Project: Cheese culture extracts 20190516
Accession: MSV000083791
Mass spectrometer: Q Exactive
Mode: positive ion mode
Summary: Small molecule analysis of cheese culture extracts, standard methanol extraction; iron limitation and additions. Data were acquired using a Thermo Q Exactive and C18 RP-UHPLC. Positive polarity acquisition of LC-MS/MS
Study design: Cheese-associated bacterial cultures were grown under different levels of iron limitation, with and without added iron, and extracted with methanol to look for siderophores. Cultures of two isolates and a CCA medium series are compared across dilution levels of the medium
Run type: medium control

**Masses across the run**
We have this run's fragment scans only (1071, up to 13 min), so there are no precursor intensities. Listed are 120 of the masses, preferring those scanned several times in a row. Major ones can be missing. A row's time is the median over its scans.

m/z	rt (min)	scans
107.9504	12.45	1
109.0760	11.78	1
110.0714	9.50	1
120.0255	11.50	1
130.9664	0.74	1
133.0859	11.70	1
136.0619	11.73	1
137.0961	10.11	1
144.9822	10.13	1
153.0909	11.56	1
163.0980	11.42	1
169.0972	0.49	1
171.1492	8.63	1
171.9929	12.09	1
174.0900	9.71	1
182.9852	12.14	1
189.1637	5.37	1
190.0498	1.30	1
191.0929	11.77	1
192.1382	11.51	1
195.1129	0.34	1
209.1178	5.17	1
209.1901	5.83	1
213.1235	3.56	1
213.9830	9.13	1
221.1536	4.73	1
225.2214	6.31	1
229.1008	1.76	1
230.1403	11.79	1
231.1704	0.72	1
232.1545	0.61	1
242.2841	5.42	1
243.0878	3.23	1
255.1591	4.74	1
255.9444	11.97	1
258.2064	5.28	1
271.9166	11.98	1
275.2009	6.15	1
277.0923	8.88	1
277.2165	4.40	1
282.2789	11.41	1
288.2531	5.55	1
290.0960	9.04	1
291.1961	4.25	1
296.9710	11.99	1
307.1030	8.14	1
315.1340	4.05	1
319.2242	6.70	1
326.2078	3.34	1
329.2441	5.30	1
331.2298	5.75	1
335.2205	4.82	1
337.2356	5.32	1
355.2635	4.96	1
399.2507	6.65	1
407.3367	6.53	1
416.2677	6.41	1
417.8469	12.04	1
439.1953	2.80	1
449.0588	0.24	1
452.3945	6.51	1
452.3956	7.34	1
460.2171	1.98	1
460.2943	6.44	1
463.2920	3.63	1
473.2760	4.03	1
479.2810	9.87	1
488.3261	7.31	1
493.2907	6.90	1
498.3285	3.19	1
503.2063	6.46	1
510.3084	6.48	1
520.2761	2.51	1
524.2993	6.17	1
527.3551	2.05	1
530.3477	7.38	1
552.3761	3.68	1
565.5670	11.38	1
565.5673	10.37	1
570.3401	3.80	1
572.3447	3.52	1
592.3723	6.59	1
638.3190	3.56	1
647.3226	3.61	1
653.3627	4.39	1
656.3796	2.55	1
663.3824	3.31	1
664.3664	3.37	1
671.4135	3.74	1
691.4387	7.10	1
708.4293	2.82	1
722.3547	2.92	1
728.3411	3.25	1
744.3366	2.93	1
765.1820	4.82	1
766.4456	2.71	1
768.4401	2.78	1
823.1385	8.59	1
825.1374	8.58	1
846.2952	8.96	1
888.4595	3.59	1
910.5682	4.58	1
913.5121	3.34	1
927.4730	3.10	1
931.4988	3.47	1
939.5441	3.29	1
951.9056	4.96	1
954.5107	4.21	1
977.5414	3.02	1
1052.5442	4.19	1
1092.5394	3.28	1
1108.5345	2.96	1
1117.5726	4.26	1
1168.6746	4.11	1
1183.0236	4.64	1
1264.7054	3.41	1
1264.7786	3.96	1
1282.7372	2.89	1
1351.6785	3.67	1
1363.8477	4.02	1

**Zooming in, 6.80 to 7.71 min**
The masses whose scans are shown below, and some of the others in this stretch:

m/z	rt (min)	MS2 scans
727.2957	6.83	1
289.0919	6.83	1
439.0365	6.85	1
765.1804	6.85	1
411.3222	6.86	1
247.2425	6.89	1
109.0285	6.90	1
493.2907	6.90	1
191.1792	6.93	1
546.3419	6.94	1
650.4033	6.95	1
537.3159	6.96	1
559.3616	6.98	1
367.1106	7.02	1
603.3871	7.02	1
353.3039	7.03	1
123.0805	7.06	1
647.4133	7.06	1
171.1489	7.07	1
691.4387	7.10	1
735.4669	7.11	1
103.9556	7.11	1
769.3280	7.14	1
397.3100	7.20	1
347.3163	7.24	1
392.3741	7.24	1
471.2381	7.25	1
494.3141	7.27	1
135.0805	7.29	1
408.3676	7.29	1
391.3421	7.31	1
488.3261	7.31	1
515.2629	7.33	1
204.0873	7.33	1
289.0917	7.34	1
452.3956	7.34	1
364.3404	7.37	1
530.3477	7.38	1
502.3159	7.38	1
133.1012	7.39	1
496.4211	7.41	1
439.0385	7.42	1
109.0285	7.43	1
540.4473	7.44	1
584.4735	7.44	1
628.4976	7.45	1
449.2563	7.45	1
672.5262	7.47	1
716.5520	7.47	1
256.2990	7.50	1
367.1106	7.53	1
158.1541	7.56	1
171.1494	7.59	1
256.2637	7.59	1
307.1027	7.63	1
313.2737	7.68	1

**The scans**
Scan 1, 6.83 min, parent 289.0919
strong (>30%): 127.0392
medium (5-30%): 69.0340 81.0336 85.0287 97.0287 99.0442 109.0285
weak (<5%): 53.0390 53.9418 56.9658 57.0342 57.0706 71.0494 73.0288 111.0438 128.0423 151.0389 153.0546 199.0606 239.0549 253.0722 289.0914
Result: Ion formula C12H17O8+; adduct and structure open. (p = 1.00).
Annotated peaks:
69.0340: C4H5O+
81.0336: C5H5O+
85.0287: C4H5O2+
97.0287: C5H5O2+
99.0442: C5H7O2+
109.0285: C6H5O2+
127.0392: C6H7O3+
289.0914: C12H17O8+ precursor

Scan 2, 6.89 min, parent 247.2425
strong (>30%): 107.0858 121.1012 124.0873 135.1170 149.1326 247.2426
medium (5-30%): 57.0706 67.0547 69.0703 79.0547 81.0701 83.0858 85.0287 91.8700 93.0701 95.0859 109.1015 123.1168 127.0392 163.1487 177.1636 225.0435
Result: Ion formula C18H31+; adduct and structure open. (p = 1.00).
Annotated peaks:
57.0706: C4H9+
67.0547: C5H7+
69.0703: C5H9+
79.0547: C6H7+
81.0701: C6H9+
83.0858: C6H11+
93.0701: C7H9+
95.0859: C7H11+
107.0858: C8H11+
109.1015: C8H13+
121.1012: C9H13+
123.1168: C9H15+
135.1170: C10H15+
149.1326: C11H17+ (C7H14 lost)
163.1487: C12H19+ (C6H12 lost)
177.1636: C13H21+ (C5H10 lost)
247.2426: C18H31+ precursor

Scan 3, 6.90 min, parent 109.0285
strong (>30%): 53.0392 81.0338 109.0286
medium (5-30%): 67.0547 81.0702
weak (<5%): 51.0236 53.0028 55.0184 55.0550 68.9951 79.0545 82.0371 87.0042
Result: Ion formula C6H5O2+; adduct and structure open. (p = 1.00).
Chance of each structure:
1,4-benzoquinone, O=C1C=CC(=O)C=C1 as [M+H]+, p=0.27
5-Hydroxymethyl-2-furancarboxaldehyde, O=Cc1ccc(CO)o1 as [M+H-H2O]+, p=0.10
1,2-Benzoquinone, O=C1C=CC=CC1=O as [M+H]+, p=0.06
none of these, p=0.57
Annotated peaks:
53.0392: C4H5+ (C2O2 lost)
81.0338: C5H5O+ (CO lost)
109.0286: C6H5O2+ precursor

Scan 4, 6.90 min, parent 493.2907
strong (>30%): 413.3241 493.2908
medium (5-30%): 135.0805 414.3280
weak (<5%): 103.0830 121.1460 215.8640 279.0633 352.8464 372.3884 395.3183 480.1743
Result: Mass differences fit HPO3 to 413.3241. Small ions: 135.0805 C9H11O+. Formula: undetermined. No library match.

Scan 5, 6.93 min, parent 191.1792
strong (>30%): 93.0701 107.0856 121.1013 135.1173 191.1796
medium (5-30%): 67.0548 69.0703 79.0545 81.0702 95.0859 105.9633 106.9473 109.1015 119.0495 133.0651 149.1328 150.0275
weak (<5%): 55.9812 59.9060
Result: Ion formula C14H23+; adduct and structure open. (p = 1.00).
Annotated peaks:
67.0548: C5H7+
69.0703: C5H9+
79.0545: C6H7+
81.0702: C6H9+
93.0701: C7H9+ (C7H14 lost)
95.0859: C7H11+ (C7H12 lost)
107.0856: C8H11+ (C6H12 lost)
109.1015: C8H13+ (C6H10 lost)
121.1013: C9H13+ (C5H10 lost)
135.1173: C10H15+ (C4H8 lost)
149.1328: C11H17+ (C3H6 lost)
191.1796: C14H23+ precursor

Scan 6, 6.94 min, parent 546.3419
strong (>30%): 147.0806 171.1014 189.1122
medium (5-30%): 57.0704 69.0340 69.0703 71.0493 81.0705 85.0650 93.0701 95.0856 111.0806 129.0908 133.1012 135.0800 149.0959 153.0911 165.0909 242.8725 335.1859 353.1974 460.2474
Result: Ion formula probably C31H48NO7+. (p = 0.57).
Annotated peaks:
57.0704: C4H9+
69.0340: C4H5O+
69.0703: C5H9+
71.0493: C4H7O+
81.0705: C6H9+
85.0650: C5H9O+
93.0701: C7H9+
95.0856: C7H11+
111.0806: C7H11O+
129.0908: C7H13O2+
133.1012: C10H13+
135.0800: C9H11O+
147.0806: C10H11O+
149.0959: C10H13O+
153.0911: C9H13O2+
165.0909: C10H13O2+
171.1014: C9H15O3+
189.1122: C9H17O4+
335.1859: C19H27O5+
353.1974: C19H29O6+

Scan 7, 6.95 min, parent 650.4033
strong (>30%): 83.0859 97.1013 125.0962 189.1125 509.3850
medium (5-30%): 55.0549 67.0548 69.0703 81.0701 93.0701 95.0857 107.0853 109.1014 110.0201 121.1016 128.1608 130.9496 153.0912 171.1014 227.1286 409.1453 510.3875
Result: Ion formula probably C32H61NO10P+. (p = 0.79).
Annotated peaks:
55.0549: C4H7+
67.0548: C5H7+
69.0703: C5H9+
81.0701: C6H9+
83.0859: C6H11+
93.0701: C7H9+
95.0857: C7H11+
97.1013: C7H13+
107.0853: C8H11+
109.1014: C8H13+
121.1016: C9H13+
125.0962: C8H13O+
153.0912: C9H13O2+
171.1014: C9H15O3+
189.1125: C9H17O4+
227.1286: C12H19O4+
509.3850: C30H53O6+

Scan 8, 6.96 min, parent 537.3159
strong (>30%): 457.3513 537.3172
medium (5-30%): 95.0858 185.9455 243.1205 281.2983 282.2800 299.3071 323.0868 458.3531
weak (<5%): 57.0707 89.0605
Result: Ion C24H51NaO9P+, likely [M+Na]+ of C24H51O9P; structure open. (p = 0.74).
Chance of each structure for C24H51O9P [M+Na]+:
CCCCCCCCCCCCCCOCCOCCOCCOCCOCCOP(=O)(O)O (in silico), p=0.19
none of these, p=0.81
Annotated peaks:
57.0707: C4H9+
89.0605: C4H9O2+
95.0858: C7H11+
243.1205: C10H20NaO5+
323.0868: C10H21NaO8P+
457.3513: C24H50NaO6+ (HPO3 lost)
537.3172: C24H51NaO9P+ precursor

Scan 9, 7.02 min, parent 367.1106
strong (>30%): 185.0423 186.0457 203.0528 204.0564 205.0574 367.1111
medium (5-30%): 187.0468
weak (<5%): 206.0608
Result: Tentative formulas, best first: C20H19N2O3S+ 0.13. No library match.

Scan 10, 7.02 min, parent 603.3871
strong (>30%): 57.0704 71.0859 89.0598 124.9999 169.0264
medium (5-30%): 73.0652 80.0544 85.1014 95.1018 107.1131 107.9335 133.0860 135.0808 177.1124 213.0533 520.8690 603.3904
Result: Ion C28H60O11P+, likely [M+H]+ of C28H59O11P; structure open. (p = 0.80).
Chance of each structure for C28H59O11P [M+H]+:
CCCCCCCCCCCCCCOCCOCCOCCOCCOCCOCCOCCOP(=O)(O)O (in silico), p=0.13
none of these, p=0.87
Annotated peaks:
57.0704: C4H9+
71.0859: C5H11+
73.0652: C4H9O+
85.1014: C6H13+
89.0598: C4H9O2+
124.9999: C2H6O4P+
133.0860: C6H13O3+
135.0808: C9H11O+
169.0264: C4H10O5P+
177.1124: C8H17O4+
213.0533: C6H14O6P+
603.3904: C28H60O11P+ precursor

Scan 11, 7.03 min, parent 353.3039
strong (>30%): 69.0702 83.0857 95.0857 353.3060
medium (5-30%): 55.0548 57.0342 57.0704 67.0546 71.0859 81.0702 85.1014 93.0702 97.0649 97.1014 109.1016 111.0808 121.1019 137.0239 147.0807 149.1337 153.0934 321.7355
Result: Probably MG 19:1, C22H42O4, as [M+H-H2O]+. (p = 0.82).
Annotated peaks:
55.0548: C4H7+
57.0342: C3H5O+
57.0704: C4H9+
67.0546: C5H7+
69.0702: C5H9+
71.0859: C5H11+
81.0702: C6H9+
83.0857: C6H11+
85.1014: C6H13+
93.0702: C7H9+
95.0857: C7H11+
97.0649: C6H9O+
97.1014: C7H13+
109.1016: C8H13+
111.0808: C7H11O+
121.1019: C9H13+
147.0807: C10H11O+
353.3060: C22H41O3+ precursor

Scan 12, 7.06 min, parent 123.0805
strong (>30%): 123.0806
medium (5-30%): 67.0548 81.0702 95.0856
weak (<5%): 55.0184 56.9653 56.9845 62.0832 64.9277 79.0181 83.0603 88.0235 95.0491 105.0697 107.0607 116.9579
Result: Ion formula C8H11O+; adduct and structure open. (p = 1.00).
Annotated peaks:
55.0184: C3H3O+ (C5H8 lost)
67.0548: C5H7+ (C3H4O lost)
79.0181: C5H3O+ (C3H8 lost)
81.0702: C6H9+ (C2H2O lost)
95.0491: C6H7O+ (C2H4 lost)
95.0856: C7H11+ (CO lost)
105.0697: C8H9+ (H2O lost)
123.0806: C8H11O+ precursor

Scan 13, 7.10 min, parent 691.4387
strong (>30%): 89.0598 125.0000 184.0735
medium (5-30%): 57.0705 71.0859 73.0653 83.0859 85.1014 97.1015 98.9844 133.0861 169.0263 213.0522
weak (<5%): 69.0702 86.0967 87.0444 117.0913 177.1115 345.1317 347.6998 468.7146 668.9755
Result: Small ions: 133.0861 C6H13O3+, 97.1015 C7H13+, 89.0598 C4H9O2+, 85.1014 C6H13+, 83.0859 C6H11+, 73.0653 C4H9O+, 71.0859 C5H11+, 57.0705 C4H9+. Often a marker: 133.0861 (polyethylene glycol unit), 89.0598 (polyethylene glycol unit); isomers are possible. Tentative formulas, best first: C37H64NaO10+ 0.18. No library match.

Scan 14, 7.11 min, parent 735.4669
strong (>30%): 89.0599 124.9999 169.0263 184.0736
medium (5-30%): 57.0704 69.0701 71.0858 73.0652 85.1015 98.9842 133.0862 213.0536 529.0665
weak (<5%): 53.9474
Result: Small ions: 133.0862 C6H13O3+, 89.0599 C4H9O2+, 85.1015 C6H13+, 73.0652 C4H9O+, 71.0858 C5H11+, 69.0701 C5H9+, 57.0704 C4H9+. Often a marker: 133.0862 (polyethylene glycol unit), 89.0599 (polyethylene glycol unit); isomers are possible. Tentative formulas, best first: C34H72O14P+ 0.19. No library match.

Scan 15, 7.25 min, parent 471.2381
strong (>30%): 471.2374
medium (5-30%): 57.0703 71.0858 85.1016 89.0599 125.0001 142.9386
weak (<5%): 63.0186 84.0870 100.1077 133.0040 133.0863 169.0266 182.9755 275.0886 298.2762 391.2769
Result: Small ions: 133.0863 C6H13O3+, 89.0599 C4H9O2+, 85.1016 C6H13+, 71.0858 C5H11+, 57.0703 C4H9+. Often a marker: 133.0863 (polyethylene glycol unit), 89.0599 (polyethylene glycol unit); isomers are possible. Formula: undetermined. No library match.

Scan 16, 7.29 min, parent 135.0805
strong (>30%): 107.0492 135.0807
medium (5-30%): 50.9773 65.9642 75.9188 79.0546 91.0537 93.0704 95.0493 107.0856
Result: Ion formula C9H11O+; adduct and structure open. (p = 1.00). Class: Phenol ethers.
Annotated peaks:
79.0546: C6H7+ (C3H4O lost)
91.0537: C7H7+ (C2H4O lost)
93.0704: C7H9+ (C2H2O lost)
95.0493: C6H7O+ (C3H4 lost)
107.0492: C7H7O+ (C2H4 lost)
107.0856: C8H11+ (CO lost)
135.0807: C9H11O+ precursor

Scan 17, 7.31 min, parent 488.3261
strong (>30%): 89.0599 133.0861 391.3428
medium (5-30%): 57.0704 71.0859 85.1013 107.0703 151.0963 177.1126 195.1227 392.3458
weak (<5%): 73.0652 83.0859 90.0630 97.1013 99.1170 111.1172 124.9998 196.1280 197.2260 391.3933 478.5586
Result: [M+NH4]+ of C22H46O8S; probably CCCCCCCCCCCCCCOCCOCCOCCOCCOS(=O)(=O)O or a near isomer. (p = 0.73).
Annotated peaks:
57.0704: C4H9+
71.0859: C5H11+
85.1013: C6H13+
89.0599: C4H9O2+
107.0703: C4H11O3+
133.0861: C6H13O3+
151.0963: C6H15O4+
177.1126: C8H17O4+
195.1227: C8H19O5+
391.3428: C22H47O5+ (H3NO3S lost)

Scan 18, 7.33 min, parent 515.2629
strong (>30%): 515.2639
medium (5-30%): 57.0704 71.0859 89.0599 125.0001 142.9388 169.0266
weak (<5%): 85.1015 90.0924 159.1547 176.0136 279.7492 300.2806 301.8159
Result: Comes out with scan 17, and the two masses fit one molecule, C22H46O8S, as [M+NH4]+ there and [M+2Na-H]+ here. Going by this scan only: Small ions: 89.0599 C4H9O2+, 85.1015 C6H13+, 71.0859 C5H11+, 57.0704 C4H9+. Often a marker: 89.0599 (polyethylene glycol unit); isomers are possible. Formula: undetermined. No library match.

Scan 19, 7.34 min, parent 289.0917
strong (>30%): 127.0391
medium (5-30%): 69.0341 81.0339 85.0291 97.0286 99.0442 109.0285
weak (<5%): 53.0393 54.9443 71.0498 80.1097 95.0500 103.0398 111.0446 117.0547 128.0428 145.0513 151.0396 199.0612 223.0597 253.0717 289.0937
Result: Ion formula C12H17O8+; adduct and structure open. (p = 1.00).
Annotated peaks:
69.0341: C4H5O+
81.0339: C5H5O+
85.0291: C4H5O2+
97.0286: C5H5O2+
99.0442: C5H7O2+
109.0285: C6H5O2+
127.0391: C6H7O3+
151.0396: C8H7O3+
289.0937: C12H17O8+ precursor

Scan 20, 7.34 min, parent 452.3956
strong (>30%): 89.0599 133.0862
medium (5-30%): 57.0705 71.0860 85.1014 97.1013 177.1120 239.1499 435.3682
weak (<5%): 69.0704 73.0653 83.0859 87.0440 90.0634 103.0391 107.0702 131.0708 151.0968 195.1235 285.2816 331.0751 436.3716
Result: [M+NH4]+ of C24H50O6; a weak lead is CCCCCCCCCCCCCCOCCOCCOCCOCCOCCO or something close to it. (p = 0.55). Class: Organooxygen compounds.
Annotated peaks:
57.0705: C4H9+
71.0860: C5H11+
73.0653: C4H9O+
83.0859: C6H11+
85.1014: C6H13+
97.1013: C7H13+
103.0391: C4H7O3+
107.0702: C4H11O3+
239.1499: C10H23O6+
435.3682: C24H51O6+ (NH3 lost)

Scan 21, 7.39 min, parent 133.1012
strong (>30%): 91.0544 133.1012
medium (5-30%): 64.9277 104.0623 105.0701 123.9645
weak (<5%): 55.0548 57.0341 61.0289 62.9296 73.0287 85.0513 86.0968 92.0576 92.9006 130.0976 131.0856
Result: Ion formula C10H13+; adduct and structure open. May be an in-source fragment. (p = 0.99).
Annotated peaks:
91.0544: C7H7+ (C3H6 lost)
105.0701: C8H9+ (C2H4 lost)
133.1012: C10H13+ precursor

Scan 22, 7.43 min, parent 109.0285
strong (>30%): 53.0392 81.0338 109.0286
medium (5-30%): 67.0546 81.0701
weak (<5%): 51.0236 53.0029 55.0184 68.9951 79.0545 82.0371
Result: Ion formula C6H5O2+; adduct and structure open. (p = 1.00).
Annotated peaks:
53.0392: C4H5+ (C2O2 lost)
81.0338: C5H5O+ (CO lost)
109.0286: C6H5O2+ precursor

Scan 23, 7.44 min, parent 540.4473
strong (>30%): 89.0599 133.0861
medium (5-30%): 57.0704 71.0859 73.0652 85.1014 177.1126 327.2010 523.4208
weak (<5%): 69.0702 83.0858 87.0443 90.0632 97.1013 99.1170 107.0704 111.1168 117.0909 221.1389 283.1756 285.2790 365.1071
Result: [M+NH4]+ of C28H58O8; a weak lead is CCCCCCCCCCCCCCOCCOCCOCCOCCOCCOCCOCCO or something close to it. (p = 0.60).
Annotated peaks:
57.0704: C4H9+
71.0859: C5H11+
73.0652: C4H9O+
85.1014: C6H13+
87.0443: C4H7O2+
97.1013: C7H13+
117.0909: C6H13O2+
285.2790: C18H37O2+
327.2010: C14H31O8+
523.4208: C28H59O8+ (NH3 lost)

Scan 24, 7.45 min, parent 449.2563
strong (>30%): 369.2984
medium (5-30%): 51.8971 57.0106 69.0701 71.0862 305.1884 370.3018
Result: Small ions: 71.0862 C5H11+, 69.0701 C5H9+. Formula: undetermined. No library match.

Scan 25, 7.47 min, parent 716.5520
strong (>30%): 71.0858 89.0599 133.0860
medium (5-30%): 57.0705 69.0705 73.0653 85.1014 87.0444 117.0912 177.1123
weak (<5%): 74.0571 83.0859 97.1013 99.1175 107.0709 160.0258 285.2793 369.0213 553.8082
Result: [M+NH4]+ of C36H74O12; a weak lead is CCCCCCCCCCCCCCOCCOCCOCCOCCOCCOCCOCCOCCOCCOCCOCCO or something close to it. (p = 0.57).
Annotated peaks:
57.0705: C4H9+
69.0705: C5H9+
71.0858: C5H11+
73.0653: C4H9O+
83.0859: C6H11+
85.1014: C6H13+
87.0444: C4H7O2+
89.0599: C4H9O2+
97.1013: C7H13+
99.1175: C7H15+
107.0709: C4H11O3+
117.0912: C6H13O2+
133.0860: C6H13O3+
177.1123: C8H17O4+
285.2793: C18H37O2+

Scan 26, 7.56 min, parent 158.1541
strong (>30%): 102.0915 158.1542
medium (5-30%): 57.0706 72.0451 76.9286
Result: Ion C9H20NO+, likely [M+H]+ of C9H19NO; structure open. (p = 0.91).
Chance of each structure for C9H19NO [M+H]+:
N,N-dibutylformamide, CCCCN(C=O)CCCC, p=0.38
N-tert-butyl-2,2-dimethylpropanamide, CC(C)(C)NC(=O)C(C)(C)C, p=0.07
none of these, p=0.55
Annotated peaks:
57.0706: C4H9+
72.0451: C3H6NO+ (C6H14 lost)
102.0915: C5H12NO+ (C4H8 lost)
158.1542: C9H20NO+ precursor

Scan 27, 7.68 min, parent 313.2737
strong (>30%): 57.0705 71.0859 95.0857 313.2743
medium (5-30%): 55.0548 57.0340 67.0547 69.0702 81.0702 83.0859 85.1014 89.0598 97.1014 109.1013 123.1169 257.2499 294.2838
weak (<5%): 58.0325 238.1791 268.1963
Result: Ion formula C19H37O3+; adduct and structure open. (p = 1.00).
Annotated peaks:
55.0548: C4H7+
57.0340: C3H5O+
57.0705: C4H9+
67.0547: C5H7+
69.0702: C5H9+
71.0859: C5H11+
81.0702: C6H9+
83.0859: C6H11+
85.1014: C6H13+
95.0857: C7H11+
97.1014: C7H13+
109.1013: C8H13+
123.1169: C9H15+
313.2743: C19H37O3+ precursor

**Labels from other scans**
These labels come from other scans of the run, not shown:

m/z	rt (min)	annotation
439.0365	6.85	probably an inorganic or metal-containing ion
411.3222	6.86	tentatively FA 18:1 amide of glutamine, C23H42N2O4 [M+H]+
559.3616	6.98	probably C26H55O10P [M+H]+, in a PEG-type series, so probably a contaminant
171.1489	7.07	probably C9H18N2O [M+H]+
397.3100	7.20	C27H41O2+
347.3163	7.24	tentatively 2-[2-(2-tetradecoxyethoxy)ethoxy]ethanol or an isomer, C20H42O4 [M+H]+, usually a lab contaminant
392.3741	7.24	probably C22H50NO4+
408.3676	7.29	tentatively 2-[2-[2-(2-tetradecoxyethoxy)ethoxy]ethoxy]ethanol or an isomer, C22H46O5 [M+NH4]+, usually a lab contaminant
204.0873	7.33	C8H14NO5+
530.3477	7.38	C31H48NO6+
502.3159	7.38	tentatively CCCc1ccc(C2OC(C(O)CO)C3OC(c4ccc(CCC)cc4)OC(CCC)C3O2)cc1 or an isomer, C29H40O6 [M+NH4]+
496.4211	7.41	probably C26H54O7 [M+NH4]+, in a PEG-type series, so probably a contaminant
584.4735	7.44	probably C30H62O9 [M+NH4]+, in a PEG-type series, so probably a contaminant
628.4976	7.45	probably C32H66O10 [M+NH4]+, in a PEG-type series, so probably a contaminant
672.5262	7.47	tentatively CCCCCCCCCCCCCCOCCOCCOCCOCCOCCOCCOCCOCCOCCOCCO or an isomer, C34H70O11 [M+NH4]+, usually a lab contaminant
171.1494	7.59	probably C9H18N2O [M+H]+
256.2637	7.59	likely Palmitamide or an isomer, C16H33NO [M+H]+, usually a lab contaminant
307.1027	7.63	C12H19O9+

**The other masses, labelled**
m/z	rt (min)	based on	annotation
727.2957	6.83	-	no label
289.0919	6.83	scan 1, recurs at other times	C12H17O8+ (perhaps background, or a peak's tail)
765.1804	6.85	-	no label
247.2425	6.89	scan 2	C18H31+
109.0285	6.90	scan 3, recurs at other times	C6H5O2+ (perhaps background, or a peak's tail)
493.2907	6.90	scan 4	no label
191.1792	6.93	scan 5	C14H23+
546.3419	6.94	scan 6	tentatively C31H48NO7+
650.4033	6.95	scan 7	tentatively C32H61NO10P+
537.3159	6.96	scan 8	probably C24H51O9P [M+Na]+
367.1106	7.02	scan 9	no label
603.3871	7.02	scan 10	probably C28H59O11P [M+H]+, in a PEG-type series, so probably a contaminant
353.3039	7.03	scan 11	likely MG 19:1, C22H42O4 [M+H-H2O]+
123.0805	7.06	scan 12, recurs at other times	C8H11O+ (perhaps background, or a peak's tail)
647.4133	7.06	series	probably a PEG-type polymer or detergent, one of a series 44.026 Da apart in neutral mass
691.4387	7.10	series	probably a PEG-type polymer or detergent, one of a series 44.026 Da apart in neutral mass
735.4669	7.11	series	probably a PEG-type polymer or detergent, one of a series 44.026 Da apart in neutral mass
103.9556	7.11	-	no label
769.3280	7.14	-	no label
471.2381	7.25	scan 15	no label
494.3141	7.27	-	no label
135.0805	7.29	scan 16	C9H11O+
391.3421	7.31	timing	probably [M+H]+ of the molecule that gives 408.3676 (C22H46O5), usually a lab contaminant
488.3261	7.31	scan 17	likely CCCCCCCCCCCCCCOCCOCCOCCOCCOS(=O)(=O)O or an isomer, C22H46O8S [M+NH4]+, usually a lab contaminant
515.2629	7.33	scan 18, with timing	probably [M+2Na-H]+ of the molecule that gives 488.3261 (likely CCCCCCCCCCCCCCOCCOCCOCCOCCOS(=O)(=O)O or an isomer), usually a lab contaminant
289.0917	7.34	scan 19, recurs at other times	C12H17O8+ (perhaps background, or a peak's tail)
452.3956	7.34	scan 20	tentatively CCCCCCCCCCCCCCOCCOCCOCCOCCOCCO or an isomer, C24H50O6 [M+NH4]+, usually a lab contaminant
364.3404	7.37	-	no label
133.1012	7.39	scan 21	C10H13+
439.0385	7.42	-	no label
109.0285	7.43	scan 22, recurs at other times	C6H5O2+ (perhaps background, or a peak's tail)
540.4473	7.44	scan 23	tentatively CCCCCCCCCCCCCCOCCOCCOCCOCCOCCOCCOCCO or an isomer, C28H58O8 [M+NH4]+, usually a lab contaminant
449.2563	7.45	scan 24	no label
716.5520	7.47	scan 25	tentatively CCCCCCCCCCCCCCOCCOCCOCCOCCOCCOCCOCCOCCOCCOCCOCCO or an isomer, C36H74O12 [M+NH4]+, usually a lab contaminant
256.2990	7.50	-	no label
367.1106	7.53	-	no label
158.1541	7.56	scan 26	probably C9H19NO [M+H]+
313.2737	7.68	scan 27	C19H37O3+

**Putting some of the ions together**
- At 7.29 min, 2 masses probably come from one molecule, tentatively 2-[2-[2-(2-tetradecoxyethoxy)ethoxy]ethoxy]ethanol or an isomer (C22H46O5), usually a lab contaminant: 408.3676 [M+NH4]+ and 391.3421 [M+H]+.
- At 7.31 min, 2 masses probably come from one molecule, likely CCCCCCCCCCCCCCOCCOCCOCCOCCOS(=O)(=O)O or an isomer (C22H46O8S), usually a lab contaminant: 488.3261 [M+NH4]+ and 515.2629 [M+2Na-H]+.